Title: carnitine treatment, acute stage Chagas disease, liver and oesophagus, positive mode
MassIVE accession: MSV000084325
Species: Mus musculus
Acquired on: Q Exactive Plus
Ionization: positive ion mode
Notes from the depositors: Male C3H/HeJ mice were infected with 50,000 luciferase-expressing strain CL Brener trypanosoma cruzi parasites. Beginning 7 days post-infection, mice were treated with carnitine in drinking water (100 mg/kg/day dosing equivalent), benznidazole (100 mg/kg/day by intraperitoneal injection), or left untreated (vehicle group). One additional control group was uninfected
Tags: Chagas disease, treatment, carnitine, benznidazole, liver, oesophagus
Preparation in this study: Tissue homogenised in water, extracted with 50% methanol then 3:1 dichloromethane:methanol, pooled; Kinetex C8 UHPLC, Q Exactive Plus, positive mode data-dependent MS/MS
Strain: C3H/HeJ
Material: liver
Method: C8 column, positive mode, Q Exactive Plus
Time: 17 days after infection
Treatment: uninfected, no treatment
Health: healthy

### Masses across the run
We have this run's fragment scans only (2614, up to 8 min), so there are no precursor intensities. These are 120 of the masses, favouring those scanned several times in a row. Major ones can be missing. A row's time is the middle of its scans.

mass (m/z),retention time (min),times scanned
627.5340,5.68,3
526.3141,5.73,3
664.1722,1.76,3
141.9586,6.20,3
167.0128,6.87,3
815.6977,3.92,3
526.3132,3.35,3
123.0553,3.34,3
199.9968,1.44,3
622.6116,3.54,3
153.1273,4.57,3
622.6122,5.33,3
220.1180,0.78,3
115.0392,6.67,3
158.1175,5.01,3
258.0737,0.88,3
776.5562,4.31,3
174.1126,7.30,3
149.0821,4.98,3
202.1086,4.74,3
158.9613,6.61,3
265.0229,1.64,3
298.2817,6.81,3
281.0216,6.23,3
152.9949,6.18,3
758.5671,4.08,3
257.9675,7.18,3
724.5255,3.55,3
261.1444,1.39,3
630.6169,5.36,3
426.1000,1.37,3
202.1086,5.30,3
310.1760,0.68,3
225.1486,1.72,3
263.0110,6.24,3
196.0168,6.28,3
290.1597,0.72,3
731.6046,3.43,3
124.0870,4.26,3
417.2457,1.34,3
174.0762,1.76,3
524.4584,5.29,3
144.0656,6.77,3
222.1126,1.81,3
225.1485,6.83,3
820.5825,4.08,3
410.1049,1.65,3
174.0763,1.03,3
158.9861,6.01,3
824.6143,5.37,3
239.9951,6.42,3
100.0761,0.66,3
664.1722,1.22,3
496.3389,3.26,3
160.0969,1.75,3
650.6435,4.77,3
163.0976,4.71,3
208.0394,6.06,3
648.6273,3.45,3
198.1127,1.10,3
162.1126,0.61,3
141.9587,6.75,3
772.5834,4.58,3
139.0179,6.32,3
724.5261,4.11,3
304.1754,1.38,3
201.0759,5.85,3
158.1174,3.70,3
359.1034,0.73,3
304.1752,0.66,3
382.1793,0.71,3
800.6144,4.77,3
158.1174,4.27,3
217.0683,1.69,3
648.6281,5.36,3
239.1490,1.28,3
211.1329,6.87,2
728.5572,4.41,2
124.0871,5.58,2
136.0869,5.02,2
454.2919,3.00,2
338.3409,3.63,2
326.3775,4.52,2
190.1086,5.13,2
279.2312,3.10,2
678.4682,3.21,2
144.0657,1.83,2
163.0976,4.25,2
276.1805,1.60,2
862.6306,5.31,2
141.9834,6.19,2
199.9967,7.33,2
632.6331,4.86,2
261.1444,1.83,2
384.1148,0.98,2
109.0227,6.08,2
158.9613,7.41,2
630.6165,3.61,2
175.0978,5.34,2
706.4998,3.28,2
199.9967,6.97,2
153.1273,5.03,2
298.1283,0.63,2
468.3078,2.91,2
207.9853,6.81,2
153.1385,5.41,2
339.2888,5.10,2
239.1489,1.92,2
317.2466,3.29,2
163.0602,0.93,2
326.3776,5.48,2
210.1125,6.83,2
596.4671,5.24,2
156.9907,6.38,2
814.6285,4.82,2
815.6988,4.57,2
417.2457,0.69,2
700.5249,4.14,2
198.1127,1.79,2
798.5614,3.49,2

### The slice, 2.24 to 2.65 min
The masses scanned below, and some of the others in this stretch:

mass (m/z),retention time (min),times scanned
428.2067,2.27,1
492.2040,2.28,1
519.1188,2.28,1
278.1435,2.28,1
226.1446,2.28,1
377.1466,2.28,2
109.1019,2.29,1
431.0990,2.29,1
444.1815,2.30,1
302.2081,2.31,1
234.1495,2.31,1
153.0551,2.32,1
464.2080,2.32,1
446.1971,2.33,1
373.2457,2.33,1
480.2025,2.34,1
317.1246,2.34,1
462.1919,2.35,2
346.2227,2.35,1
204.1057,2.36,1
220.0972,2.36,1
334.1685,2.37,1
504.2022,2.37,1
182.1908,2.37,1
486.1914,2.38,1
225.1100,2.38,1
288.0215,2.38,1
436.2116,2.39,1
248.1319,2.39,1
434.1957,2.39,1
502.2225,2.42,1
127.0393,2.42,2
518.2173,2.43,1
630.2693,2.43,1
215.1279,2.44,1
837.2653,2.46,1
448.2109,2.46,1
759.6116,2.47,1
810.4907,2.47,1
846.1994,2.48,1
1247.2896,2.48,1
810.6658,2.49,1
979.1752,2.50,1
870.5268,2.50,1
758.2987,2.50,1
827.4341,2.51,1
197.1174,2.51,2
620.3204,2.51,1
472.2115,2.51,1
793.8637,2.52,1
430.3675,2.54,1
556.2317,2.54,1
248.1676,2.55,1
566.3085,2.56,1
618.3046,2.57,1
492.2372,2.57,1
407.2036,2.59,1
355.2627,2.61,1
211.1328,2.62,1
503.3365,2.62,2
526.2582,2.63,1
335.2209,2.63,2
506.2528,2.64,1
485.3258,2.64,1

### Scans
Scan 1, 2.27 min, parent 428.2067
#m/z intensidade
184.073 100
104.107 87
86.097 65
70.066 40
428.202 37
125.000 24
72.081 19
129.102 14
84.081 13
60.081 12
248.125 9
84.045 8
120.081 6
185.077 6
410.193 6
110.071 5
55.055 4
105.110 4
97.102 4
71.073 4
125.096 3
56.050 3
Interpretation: Likely the lipid LPC 9:1;O2 (C17H34NO9P, [M+H]+). Confidence 0.75.
Peak formulas, by exact mass:
55.055: C4H7+
60.081: C3H10N+
70.066: C4H8N+
72.081: C4H10N+
84.045: C4H6NO+
84.081: C5H10N+
86.097: C5H12N+
104.107: C5H14NO+
120.081: C8H10N+
125.000: C2H6O4P+
184.073: C5H15NO4P+
410.193: C17H33NO8P+
428.202: C17H35NO9P+ (precursor)

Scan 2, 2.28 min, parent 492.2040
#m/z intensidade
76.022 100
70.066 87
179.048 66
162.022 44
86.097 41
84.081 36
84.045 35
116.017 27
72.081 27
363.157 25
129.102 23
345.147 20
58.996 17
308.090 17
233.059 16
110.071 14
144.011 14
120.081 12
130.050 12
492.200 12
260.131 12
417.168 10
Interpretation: By mass alone: 130.050 C5H8NO3+, 120.081 C8H10N+, 110.071 C5H8N3+, 86.097 C5H12N+, 84.081 C5H10N+, 84.045 C4H6NO+, 72.081 C4H10N+, 70.066 C4H8N+. Often a marker: 86.097 (leucine or isoleucine immonium), 84.081 (lysine or pipecolate immonium), 84.045 (glutamate or glutamine fragment); isomers are possible.

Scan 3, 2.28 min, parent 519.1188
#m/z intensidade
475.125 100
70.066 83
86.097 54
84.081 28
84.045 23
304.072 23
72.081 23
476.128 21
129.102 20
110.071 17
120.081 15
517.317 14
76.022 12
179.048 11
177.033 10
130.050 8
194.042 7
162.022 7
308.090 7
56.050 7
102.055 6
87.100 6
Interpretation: By mass alone: 130.050 C5H8NO3+, 120.081 C8H10N+, 110.071 C5H8N3+, 102.055 C4H8NO2+, 86.097 C5H12N+, 84.081 C5H10N+, 84.045 C4H6NO+, 72.081 C4H10N+, 70.066 C4H8N+, 56.050 C3H6N+. Often a marker: 110.071 (histidine immonium), 86.097 (leucine or isoleucine immonium), 84.081 (lysine or pipecolate immonium); isomers are possible.

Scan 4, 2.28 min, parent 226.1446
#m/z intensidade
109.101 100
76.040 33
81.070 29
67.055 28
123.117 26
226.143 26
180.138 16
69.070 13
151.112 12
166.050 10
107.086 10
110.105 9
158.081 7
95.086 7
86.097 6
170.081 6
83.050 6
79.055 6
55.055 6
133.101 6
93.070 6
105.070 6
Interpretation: The ion is C12H20NO3+. Confidence 1.00. Class: Carboxylic acids and derivatives.
Peak formulas, by exact mass:
55.055: C4H7+
67.055: C5H7+
69.070: C5H9+
76.040: C2H6NO2+
79.055: C6H7+
81.070: C6H9+
83.050: C5H7O+
86.097: C5H12N+
93.070: C7H9+
95.086: C7H11+
105.070: C8H9+
107.086: C8H11+
109.101: C8H13+
123.117: C9H15+
133.101: C10H13+
151.112: C10H15O+
158.081: C7H12NO3+
170.081: C8H12NO3+
180.138: C11H18NO+
226.143: C12H20NO3+ (precursor)

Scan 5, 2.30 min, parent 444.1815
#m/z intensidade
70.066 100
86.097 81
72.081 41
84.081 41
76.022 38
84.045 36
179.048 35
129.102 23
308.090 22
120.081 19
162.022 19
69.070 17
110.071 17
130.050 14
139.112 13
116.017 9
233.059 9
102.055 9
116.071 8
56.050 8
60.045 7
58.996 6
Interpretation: Tentative composition C19H30N3O7S+. This scan alone may not settle the call. Confidence 0.72.
Ranked candidates for C19H29N3O7S [M+H]+:
CCCCC=CC=CC(=O)NC(CCC(=O)NC(CS)C(=O)NCC(=O)O)C(=O)O (in silico): 0.12
other: 0.88
Peak formulas, by exact mass:
56.050: C3H6N+
58.996: C2H3S+
60.045: C2H6NO+
69.070: C5H9+
70.066: C4H8N+
72.081: C4H10N+
76.022: C2H6NS+
84.045: C4H6NO+
84.081: C5H10N+
86.097: C5H12N+
102.055: C4H8NO2+
110.071: C5H8N3+
116.017: C4H6NOS+
116.071: C5H10NO2+
120.081: C8H10N+
129.102: C6H13N2O+
130.050: C5H8NO3+
139.112: C9H15O+
162.022: C5H8NO3S+
179.048: C5H11N2O3S+

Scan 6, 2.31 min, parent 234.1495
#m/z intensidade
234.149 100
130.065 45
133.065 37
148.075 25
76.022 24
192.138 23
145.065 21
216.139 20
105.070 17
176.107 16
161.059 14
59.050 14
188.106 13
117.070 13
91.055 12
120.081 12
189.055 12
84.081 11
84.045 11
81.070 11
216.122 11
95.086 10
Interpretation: Tentative composition C14H20NO2+. Confidence 0.61.
Peak formulas, by exact mass:
59.050: C3H7O+
81.070: C6H9+
84.045: C4H6NO+
84.081: C5H10N+
91.055: C7H7+
95.086: C7H11+
105.070: C8H9+
117.070: C9H9+
120.081: C8H10N+
130.065: C9H8N+
133.065: C9H9O+
145.065: C10H9O+
148.075: C9H10NO+
161.059: C10H9O2+
176.107: C11H14NO+
188.106: C12H14NO+
192.138: C12H18NO+
216.139: C14H18NO+
234.149: C14H20NO2+ (precursor)

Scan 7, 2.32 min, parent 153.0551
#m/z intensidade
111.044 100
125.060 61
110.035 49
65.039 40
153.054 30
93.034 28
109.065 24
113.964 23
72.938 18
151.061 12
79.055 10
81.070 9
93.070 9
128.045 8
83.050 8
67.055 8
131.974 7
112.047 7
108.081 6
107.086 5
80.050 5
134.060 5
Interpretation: The ion is C8H9O3+. Confidence 0.99.
Ranked candidates for C8H8O3 [M+H]+:
Vanillin, COc1cc(C=O)ccc1O: 0.06
6-ethenyl-4-methoxypyran-2-one, C=Cc1cc(OC)cc(=O)o1: 0.06
Ortho-Vanillin, COc1cccc(C=O)c1O: 0.04
other: 0.84
Peak formulas, by exact mass:
65.039: C5H5+
67.055: C5H7+
79.055: C6H7+
81.070: C6H9+
83.050: C5H7O+
93.034: C6H5O+
109.065: C7H9O+
111.044: C6H7O2+
125.060: C7H9O2+
153.054: C8H9O3+ (precursor)

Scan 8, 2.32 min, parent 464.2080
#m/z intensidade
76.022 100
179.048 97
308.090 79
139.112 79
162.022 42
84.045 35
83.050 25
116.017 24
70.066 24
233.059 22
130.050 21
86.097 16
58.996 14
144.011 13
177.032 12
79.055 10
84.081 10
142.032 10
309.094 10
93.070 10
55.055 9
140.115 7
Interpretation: Level 3: C19H33N3O8S | [M+H]+ | 4-hydroxynonenal glutathione or isomer | CCCCCC(O)C(CC=O)SCC(NC(=O)CCC(N)C(=O)O)C(=O)NCC(=O)O.
Peak formulas, by exact mass:
76.022: C2H6NS+
83.050: C5H7O+
84.045: C4H6NO+
84.081: C5H10N+
86.097: C5H12N+
116.017: C4H6NOS+
130.050: C5H8NO3+
139.112: C9H15O+
179.048: C5H11N2O3S+
308.090: C10H18N3O6S+

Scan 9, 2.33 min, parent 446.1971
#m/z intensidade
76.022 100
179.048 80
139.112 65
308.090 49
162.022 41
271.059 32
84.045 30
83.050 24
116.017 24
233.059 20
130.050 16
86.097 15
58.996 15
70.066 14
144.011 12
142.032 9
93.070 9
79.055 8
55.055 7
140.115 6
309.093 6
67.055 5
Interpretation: Elutes with scan 8, and the two masses fit one molecule, C19H33N3O8S, as [M+H]+ there and [M+H-H2O]+ here. The ion is then C19H32N3O7S+.
Peak formulas, by exact mass:
58.996: C2H3S+
67.055: C5H7+
76.022: C2H6NS+
79.055: C6H7+
83.050: C5H7O+
84.045: C4H6NO+
116.017: C4H6NOS+
130.050: C5H8NO3+
139.112: C9H15O+
142.032: C6H8NOS+
144.011: C5H6NO2S+
162.022: C5H8NO3S+
179.048: C5H11N2O3S+
308.090: C10H18N3O6S+

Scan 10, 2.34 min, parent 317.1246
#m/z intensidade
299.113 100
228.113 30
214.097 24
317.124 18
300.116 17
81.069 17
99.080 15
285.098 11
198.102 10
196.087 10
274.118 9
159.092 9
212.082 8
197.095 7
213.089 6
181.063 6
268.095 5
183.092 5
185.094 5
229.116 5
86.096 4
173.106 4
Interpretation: Ion C15H17N4O4+, likely [M+H]+ of C15H16N4O4; structure open. Confidence 0.92. Class: Pteridines and derivatives.
Peak formulas, by exact mass:
81.069: C6H9+
86.096: C5H12N+
159.092: C10H11N2+
183.092: C12H11N2+
196.087: C12H10N3+
198.102: C12H12N3+
212.082: C12H10N3O+
214.097: C12H12N3O+
228.113: C13H14N3O+
274.118: C14H16N3O3+
285.098: C14H13N4O3+
299.113: C15H15N4O3+
317.124: C15H17N4O4+ (precursor)

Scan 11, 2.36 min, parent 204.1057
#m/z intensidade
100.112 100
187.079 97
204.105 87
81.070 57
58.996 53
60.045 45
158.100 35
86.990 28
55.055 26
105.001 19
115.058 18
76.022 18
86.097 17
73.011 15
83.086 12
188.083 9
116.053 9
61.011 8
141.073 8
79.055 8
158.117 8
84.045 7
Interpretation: Ion C9H18NO2S+, likely [M+H]+ of C9H17NO2S; structure open. Confidence 0.98. Class: Carboxylic acids and derivatives.
Ranked candidates for C9H17NO2S [M+H]+:
2-pentyl-1,3-thiazolidine-4-carboxylic acid, CCCCCC1NC(C(=O)O)CS1: 0.27
2-pentan-2-yl-1,3-thiazolidine-4-carboxylic acid, CCCC(C)C1NC(C(=O)O)CS1: 0.12
CC(C)CCC1NC(C(=O)O)CS1 (in silico): 0.04
CCC(C)CC1NC(C(=O)O)CS1 (in silico): 0.03
other: 0.54
Peak formulas, by exact mass:
55.055: C4H7+
58.996: C2H3S+
60.045: C2H6NO+
61.011: C2H5S+
73.011: C3H5S+
76.022: C2H6NS+
79.055: C6H7+
81.070: C6H9+
83.086: C6H11+
84.045: C4H6NO+
86.097: C5H12N+
86.990: C3H3OS+
100.112: C6H14N+
105.001: C3H5O2S+
115.058: C6H11S+
116.053: C5H10NS+
141.073: C8H13S+
158.100: C8H16NS+
158.117: C8H16NO2+
187.079: C9H15O2S+
204.105: C9H18NO2S+ (precursor)

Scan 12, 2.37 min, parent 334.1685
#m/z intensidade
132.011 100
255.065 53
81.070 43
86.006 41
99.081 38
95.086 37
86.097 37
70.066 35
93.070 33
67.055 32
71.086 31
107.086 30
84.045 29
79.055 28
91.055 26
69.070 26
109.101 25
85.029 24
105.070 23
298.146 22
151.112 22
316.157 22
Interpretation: Tentative composition C15H28NO5S+. This scan alone may not settle the call. Confidence 0.73.
Peak formulas, by exact mass:
67.055: C5H7+
69.070: C5H9+
70.066: C4H8N+
71.086: C5H11+
79.055: C6H7+
81.070: C6H9+
84.045: C4H6NO+
85.029: C4H5O2+
86.006: C3H4NS+
86.097: C5H12N+
91.055: C7H7+
93.070: C7H9+
95.086: C7H11+
99.081: C6H11O+
105.070: C8H9+
107.086: C8H11+
109.101: C8H13+
132.011: C4H6NO2S+
151.112: C10H15O+
298.146: C15H24NO3S+
316.157: C15H26NO4S+

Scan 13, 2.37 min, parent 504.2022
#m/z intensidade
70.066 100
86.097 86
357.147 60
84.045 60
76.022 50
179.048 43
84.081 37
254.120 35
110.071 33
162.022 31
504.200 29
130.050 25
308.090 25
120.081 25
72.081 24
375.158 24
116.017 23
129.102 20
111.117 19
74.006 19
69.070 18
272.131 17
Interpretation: By mass alone: 130.050 C5H8NO3+, 120.081 C8H10N+, 111.117 C8H15+, 110.071 C5H8N3+, 86.097 C5H12N+, 84.081 C5H10N+, 84.045 C4H6NO+, 72.081 C4H10N+, 70.066 C4H8N+, 69.070 C5H9+. Often a marker: 120.081 (phenylalanine immonium), 110.071 (histidine immonium), 86.097 (leucine or isoleucine immonium); isomers are possible.

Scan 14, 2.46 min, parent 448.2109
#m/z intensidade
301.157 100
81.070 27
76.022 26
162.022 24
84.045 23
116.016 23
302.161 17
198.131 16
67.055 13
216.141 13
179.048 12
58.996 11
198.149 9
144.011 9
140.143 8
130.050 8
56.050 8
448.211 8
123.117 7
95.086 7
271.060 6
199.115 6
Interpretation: Ion C19H34N3O7S+, likely [M+H]+ of C19H33N3O7S; structure open. Confidence 0.91.
Ranked candidates for C19H33N3O7S [M+H]+:
CCCCCCC(CC=O)SCC(NC(=O)CCC(N)C(=O)O)C(=O)NCC(=O)O: 0.42
CCCCCCCC(C=O)SCC(NC(=O)CCC(N)C(=O)O)C(=O)NCC(=O)O (in silico): 0.04
other: 0.54
Peak formulas, by exact mass:
56.050: C3H6N+
58.996: C2H3S+
67.055: C5H7+
76.022: C2H6NS+
81.070: C6H9+
84.045: C4H6NO+
95.086: C7H11+
116.016: C4H6NOS+
123.117: C9H15+
130.050: C5H8NO3+
140.143: C9H18N+
144.011: C5H6NO2S+
162.022: C5H8NO3S+
198.131: C11H20NS+
198.149: C11H20NO2+
199.115: C11H19OS+
216.141: C11H22NOS+
271.060: C7H15N2O7S+
301.157: C14H25N2O3S+
448.211: C19H34N3O7S+ (precursor)

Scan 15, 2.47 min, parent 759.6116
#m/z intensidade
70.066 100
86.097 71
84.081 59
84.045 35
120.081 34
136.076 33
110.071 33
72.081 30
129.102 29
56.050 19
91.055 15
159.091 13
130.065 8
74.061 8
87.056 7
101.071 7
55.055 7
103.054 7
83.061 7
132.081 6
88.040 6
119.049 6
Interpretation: By mass alone: 159.091 C10H11N2+, 132.081 C9H10N+, 130.065 C9H8N+, 120.081 C8H10N+, 110.071 C5H8N3+, 103.054 C8H7+, 101.071 C4H9N2O+, 91.055 C7H7+, 88.040 C3H6NO2+, 87.056 C3H7N2O+, 86.097 C5H12N+, 84.081 C5H10N+, 84.045 C4H6NO+, 83.061 C4H7N2+, 74.061 C3H8NO+, 72.081 C4H10N+, 70.066 C4H8N+, 56.050 C3H6N+, 55.055 C4H7+. Often a marker: 120.081 (phenylalanine immonium), 110.071 (histidine immonium), 91.055 (benzyl or tropylium); isomers are possible. Tentative formulas, best first: C42H83N2O9+ 0.10.

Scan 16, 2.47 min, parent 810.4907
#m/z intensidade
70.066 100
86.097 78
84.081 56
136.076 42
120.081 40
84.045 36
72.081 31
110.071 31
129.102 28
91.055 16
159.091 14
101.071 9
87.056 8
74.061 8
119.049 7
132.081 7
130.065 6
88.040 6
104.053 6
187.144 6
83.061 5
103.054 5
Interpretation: By mass alone: 159.091 C10H11N2+, 132.081 C9H10N+, 130.065 C9H8N+, 120.081 C8H10N+, 110.071 C5H8N3+, 103.054 C8H7+, 101.071 C4H9N2O+, 91.055 C7H7+, 88.040 C3H6NO2+, 87.056 C3H7N2O+, 86.097 C5H12N+, 84.081 C5H10N+, 84.045 C4H6NO+, 83.061 C4H7N2+, 74.061 C3H8NO+, 72.081 C4H10N+, 70.066 C4H8N+. Often a marker: 120.081 (phenylalanine immonium), 110.071 (histidine immonium), 91.055 (benzyl or tropylium); isomers are possible.

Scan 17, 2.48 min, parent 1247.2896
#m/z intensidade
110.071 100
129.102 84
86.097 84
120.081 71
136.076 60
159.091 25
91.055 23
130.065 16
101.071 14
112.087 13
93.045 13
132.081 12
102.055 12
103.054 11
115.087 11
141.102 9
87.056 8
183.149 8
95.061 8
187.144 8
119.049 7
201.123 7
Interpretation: By mass alone: 159.091 C10H11N2+, 132.081 C9H10N+, 130.065 C9H8N+, 120.081 C8H10N+, 115.087 C5H11N2O+, 112.087 C5H10N3+, 110.071 C5H8N3+, 103.054 C8H7+, 102.055 C4H8NO2+, 101.071 C4H9N2O+, 95.061 C5H7N2+, 93.045 C5H5N2+, 91.055 C7H7+, 87.056 C3H7N2O+, 86.097 C5H12N+. Often a marker: 159.091 (tryptophan immonium), 130.065 (indole methylene), 120.081 (phenylalanine immonium); isomers are possible.

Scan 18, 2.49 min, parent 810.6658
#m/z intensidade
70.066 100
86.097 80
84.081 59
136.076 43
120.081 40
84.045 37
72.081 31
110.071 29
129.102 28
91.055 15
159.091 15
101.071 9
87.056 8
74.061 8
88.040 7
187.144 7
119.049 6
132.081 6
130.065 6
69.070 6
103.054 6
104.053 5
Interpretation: By mass alone: 159.091 C10H11N2+, 132.081 C9H10N+, 130.065 C9H8N+, 120.081 C8H10N+, 110.071 C5H8N3+, 103.054 C8H7+, 101.071 C4H9N2O+, 91.055 C7H7+, 88.040 C3H6NO2+, 87.056 C3H7N2O+, 86.097 C5H12N+, 84.081 C5H10N+, 84.045 C4H6NO+, 74.061 C3H8NO+, 72.081 C4H10N+, 70.066 C4H8N+, 69.070 C5H9+. Often a marker: 120.081 (phenylalanine immonium), 110.071 (histidine immonium), 91.055 (benzyl or tropylium); isomers are possible.

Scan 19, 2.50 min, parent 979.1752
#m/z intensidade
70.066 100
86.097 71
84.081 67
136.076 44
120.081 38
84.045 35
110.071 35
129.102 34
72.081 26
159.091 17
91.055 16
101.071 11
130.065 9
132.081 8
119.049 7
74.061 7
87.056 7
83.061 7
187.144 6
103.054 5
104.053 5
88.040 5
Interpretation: By mass alone: 159.091 C10H11N2+, 132.081 C9H10N+, 130.065 C9H8N+, 120.081 C8H10N+, 110.071 C5H8N3+, 103.054 C8H7+, 101.071 C4H9N2O+, 91.055 C7H7+, 87.056 C3H7N2O+, 86.097 C5H12N+, 84.081 C5H10N+, 84.045 C4H6NO+, 83.061 C4H7N2+, 74.061 C3H8NO+, 72.081 C4H10N+, 70.066 C4H8N+. Often a marker: 159.091 (tryptophan immonium), 120.081 (phenylalanine immonium), 110.071 (histidine immonium); isomers are possible.

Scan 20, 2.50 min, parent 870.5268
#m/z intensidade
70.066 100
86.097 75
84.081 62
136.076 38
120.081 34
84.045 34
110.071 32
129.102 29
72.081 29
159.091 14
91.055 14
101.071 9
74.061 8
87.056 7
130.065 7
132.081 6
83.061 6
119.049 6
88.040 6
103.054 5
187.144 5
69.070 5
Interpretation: By mass alone: 159.091 C10H11N2+, 132.081 C9H10N+, 130.065 C9H8N+, 120.081 C8H10N+, 110.071 C5H8N3+, 103.054 C8H7+, 101.071 C4H9N2O+, 91.055 C7H7+, 88.040 C3H6NO2+, 87.056 C3H7N2O+, 86.097 C5H12N+, 84.081 C5H10N+, 84.045 C4H6NO+, 83.061 C4H7N2+, 74.061 C3H8NO+, 72.081 C4H10N+, 70.066 C4H8N+, 69.070 C5H9+. Often a marker: 120.081 (phenylalanine immonium), 110.071 (histidine immonium), 86.097 (leucine or isoleucine immonium); isomers are possible.

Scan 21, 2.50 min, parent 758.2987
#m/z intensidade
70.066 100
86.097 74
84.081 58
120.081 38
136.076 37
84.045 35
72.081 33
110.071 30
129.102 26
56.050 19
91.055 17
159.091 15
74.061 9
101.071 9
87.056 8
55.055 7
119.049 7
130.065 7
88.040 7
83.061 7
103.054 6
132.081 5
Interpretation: By mass alone: 159.091 C10H11N2+, 132.081 C9H10N+, 130.065 C9H8N+, 120.081 C8H10N+, 110.071 C5H8N3+, 103.054 C8H7+, 101.071 C4H9N2O+, 91.055 C7H7+, 88.040 C3H6NO2+, 87.056 C3H7N2O+, 86.097 C5H12N+, 84.081 C5H10N+, 84.045 C4H6NO+, 83.061 C4H7N2+, 74.061 C3H8NO+, 72.081 C4H10N+, 70.066 C4H8N+, 56.050 C3H6N+, 55.055 C4H7+. Often a marker: 120.081 (phenylalanine immonium), 110.071 (histidine immonium), 91.055 (benzyl or tropylium); isomers are possible.

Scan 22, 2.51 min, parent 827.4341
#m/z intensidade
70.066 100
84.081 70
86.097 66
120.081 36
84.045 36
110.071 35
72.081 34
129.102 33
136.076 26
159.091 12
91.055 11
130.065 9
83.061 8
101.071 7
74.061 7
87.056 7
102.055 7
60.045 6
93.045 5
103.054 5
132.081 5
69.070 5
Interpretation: By mass alone: 159.091 C10H11N2+, 132.081 C9H10N+, 130.065 C9H8N+, 120.081 C8H10N+, 110.071 C5H8N3+, 103.054 C8H7+, 102.055 C4H8NO2+, 101.071 C4H9N2O+, 93.045 C5H5N2+, 91.055 C7H7+, 87.056 C3H7N2O+, 86.097 C5H12N+, 84.081 C5H10N+, 84.045 C4H6NO+, 83.061 C4H7N2+, 74.061 C3H8NO+, 72.081 C4H10N+, 70.066 C4H8N+, 60.045 C2H6NO+. Often a marker: 120.081 (phenylalanine immonium), 110.071 (histidine immonium), 86.097 (leucine or isoleucine immonium); isomers are possible.

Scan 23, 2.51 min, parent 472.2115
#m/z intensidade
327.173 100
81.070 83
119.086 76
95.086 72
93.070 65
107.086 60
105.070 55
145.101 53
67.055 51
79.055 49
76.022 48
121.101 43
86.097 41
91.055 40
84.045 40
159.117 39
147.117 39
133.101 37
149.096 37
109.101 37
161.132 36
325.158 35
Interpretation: By mass alone: 161.132 C12H17+, 159.117 C12H15+, 147.117 C11H15+, 145.101 C11H13+, 133.101 C10H13+, 121.101 C9H13+, 119.086 C9H11+, 109.101 C8H13+, 107.086 C8H11+, 105.070 C8H9+, 95.086 C7H11+, 93.070 C7H9+, 91.055 C7H7+, 86.097 C5H12N+, 84.045 C4H6NO+, 81.070 C6H9+, 79.055 C6H7+, 67.055 C5H7+. Often a marker: 91.055 (benzyl or tropylium), 84.045 (glutamate or glutamine fragment); isomers are possible. Tentative formulas, best first: C21H34N3O7S+ 0.09.

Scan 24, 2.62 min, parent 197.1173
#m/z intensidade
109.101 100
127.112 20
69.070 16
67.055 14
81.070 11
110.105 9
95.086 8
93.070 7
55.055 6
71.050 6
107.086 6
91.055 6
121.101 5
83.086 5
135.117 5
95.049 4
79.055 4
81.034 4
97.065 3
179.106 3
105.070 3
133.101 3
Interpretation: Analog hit: 6-[(2Z)-pent-2-en-1-yl]oxan-2-one | CCC=CCC1CCCC(=O)O1 | [M+H]+ | delta +27.9949 | +CO. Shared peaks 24, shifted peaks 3. Ion C11H17O3+, neutral C11H16O3. The scaffold is a hypothesis.
Peak formulas, by exact mass:
55.055: C4H7+
67.055: C5H7+
69.070: C5H9+
71.050: C4H7O+
79.055: C6H7+
81.070: C6H9+
83.086: C6H11+
91.055: C7H7+
93.070: C7H9+
95.049: C6H7O+
95.086: C7H11+
97.065: C6H9O+
105.070: C8H9+
107.086: C8H11+
109.101: C8H13+
133.101: C10H13+
179.106: C11H15O2+

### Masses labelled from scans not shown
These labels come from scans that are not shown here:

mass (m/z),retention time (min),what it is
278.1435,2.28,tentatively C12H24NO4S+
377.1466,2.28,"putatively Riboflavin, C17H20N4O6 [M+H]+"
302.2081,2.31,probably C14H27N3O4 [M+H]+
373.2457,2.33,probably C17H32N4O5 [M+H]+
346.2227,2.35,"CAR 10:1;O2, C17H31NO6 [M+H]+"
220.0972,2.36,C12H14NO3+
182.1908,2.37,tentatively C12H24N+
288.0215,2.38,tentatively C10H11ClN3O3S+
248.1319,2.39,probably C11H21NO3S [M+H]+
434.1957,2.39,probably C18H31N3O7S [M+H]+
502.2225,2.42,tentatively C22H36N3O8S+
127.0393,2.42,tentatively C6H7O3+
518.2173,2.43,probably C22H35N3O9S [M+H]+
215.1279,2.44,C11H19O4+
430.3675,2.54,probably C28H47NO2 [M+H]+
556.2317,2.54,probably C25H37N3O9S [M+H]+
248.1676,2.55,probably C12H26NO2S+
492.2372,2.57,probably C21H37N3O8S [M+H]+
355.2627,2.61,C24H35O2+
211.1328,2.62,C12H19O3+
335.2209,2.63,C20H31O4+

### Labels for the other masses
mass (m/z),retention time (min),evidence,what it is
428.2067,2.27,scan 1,"likely LPC 9:1;O2, C17H34NO9P [M+H]+"
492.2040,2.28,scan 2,unknown
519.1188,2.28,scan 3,unknown
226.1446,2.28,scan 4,C12H20NO3+
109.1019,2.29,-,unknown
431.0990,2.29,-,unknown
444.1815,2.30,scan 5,tentatively C19H30N3O7S+
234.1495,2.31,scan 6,tentatively C14H20NO2+
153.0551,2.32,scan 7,C8H9O3+
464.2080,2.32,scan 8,"tentatively 4-hydroxynonenal glutathione or an isomer, C19H33N3O8S [M+H]+"
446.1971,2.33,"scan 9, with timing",probably [M+H-H2O]+ of the molecule that gives 464.2080 (tentatively 4-hydroxynonenal glutathione or an isomer)
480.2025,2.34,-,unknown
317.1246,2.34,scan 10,probably C15H16N4O4 [M+H]+
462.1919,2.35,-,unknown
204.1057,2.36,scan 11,probably C9H17NO2S [M+H]+
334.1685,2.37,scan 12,tentatively C15H28NO5S+
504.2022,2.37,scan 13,unknown
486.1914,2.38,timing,probably [M+Na]+ of the molecule that gives 464.2080 (tentatively 4-hydroxynonenal glutathione or an isomer)
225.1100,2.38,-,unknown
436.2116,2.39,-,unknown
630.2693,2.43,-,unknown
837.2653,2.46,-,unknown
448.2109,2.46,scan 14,probably C19H33N3O7S [M+H]+
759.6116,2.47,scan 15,unknown
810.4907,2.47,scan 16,unknown
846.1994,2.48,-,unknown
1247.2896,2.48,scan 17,unknown
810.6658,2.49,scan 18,unknown
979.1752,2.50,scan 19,unknown
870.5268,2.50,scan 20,unknown
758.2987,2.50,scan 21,unknown
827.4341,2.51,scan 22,unknown
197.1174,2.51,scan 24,probably C11H16O3 [M+H]+
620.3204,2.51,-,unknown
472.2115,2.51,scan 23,unknown
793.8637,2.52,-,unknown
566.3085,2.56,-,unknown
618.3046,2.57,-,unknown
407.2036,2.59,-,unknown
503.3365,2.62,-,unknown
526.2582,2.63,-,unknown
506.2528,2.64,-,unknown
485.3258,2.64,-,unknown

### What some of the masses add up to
- At 2.32 min, 3 masses probably come from one molecule, tentatively 4-hydroxynonenal glutathione or an isomer (C19H33N3O8S): 464.2080 [M+H]+, 486.1914 [M+Na]+ and 446.1971 [M+H-H2O]+.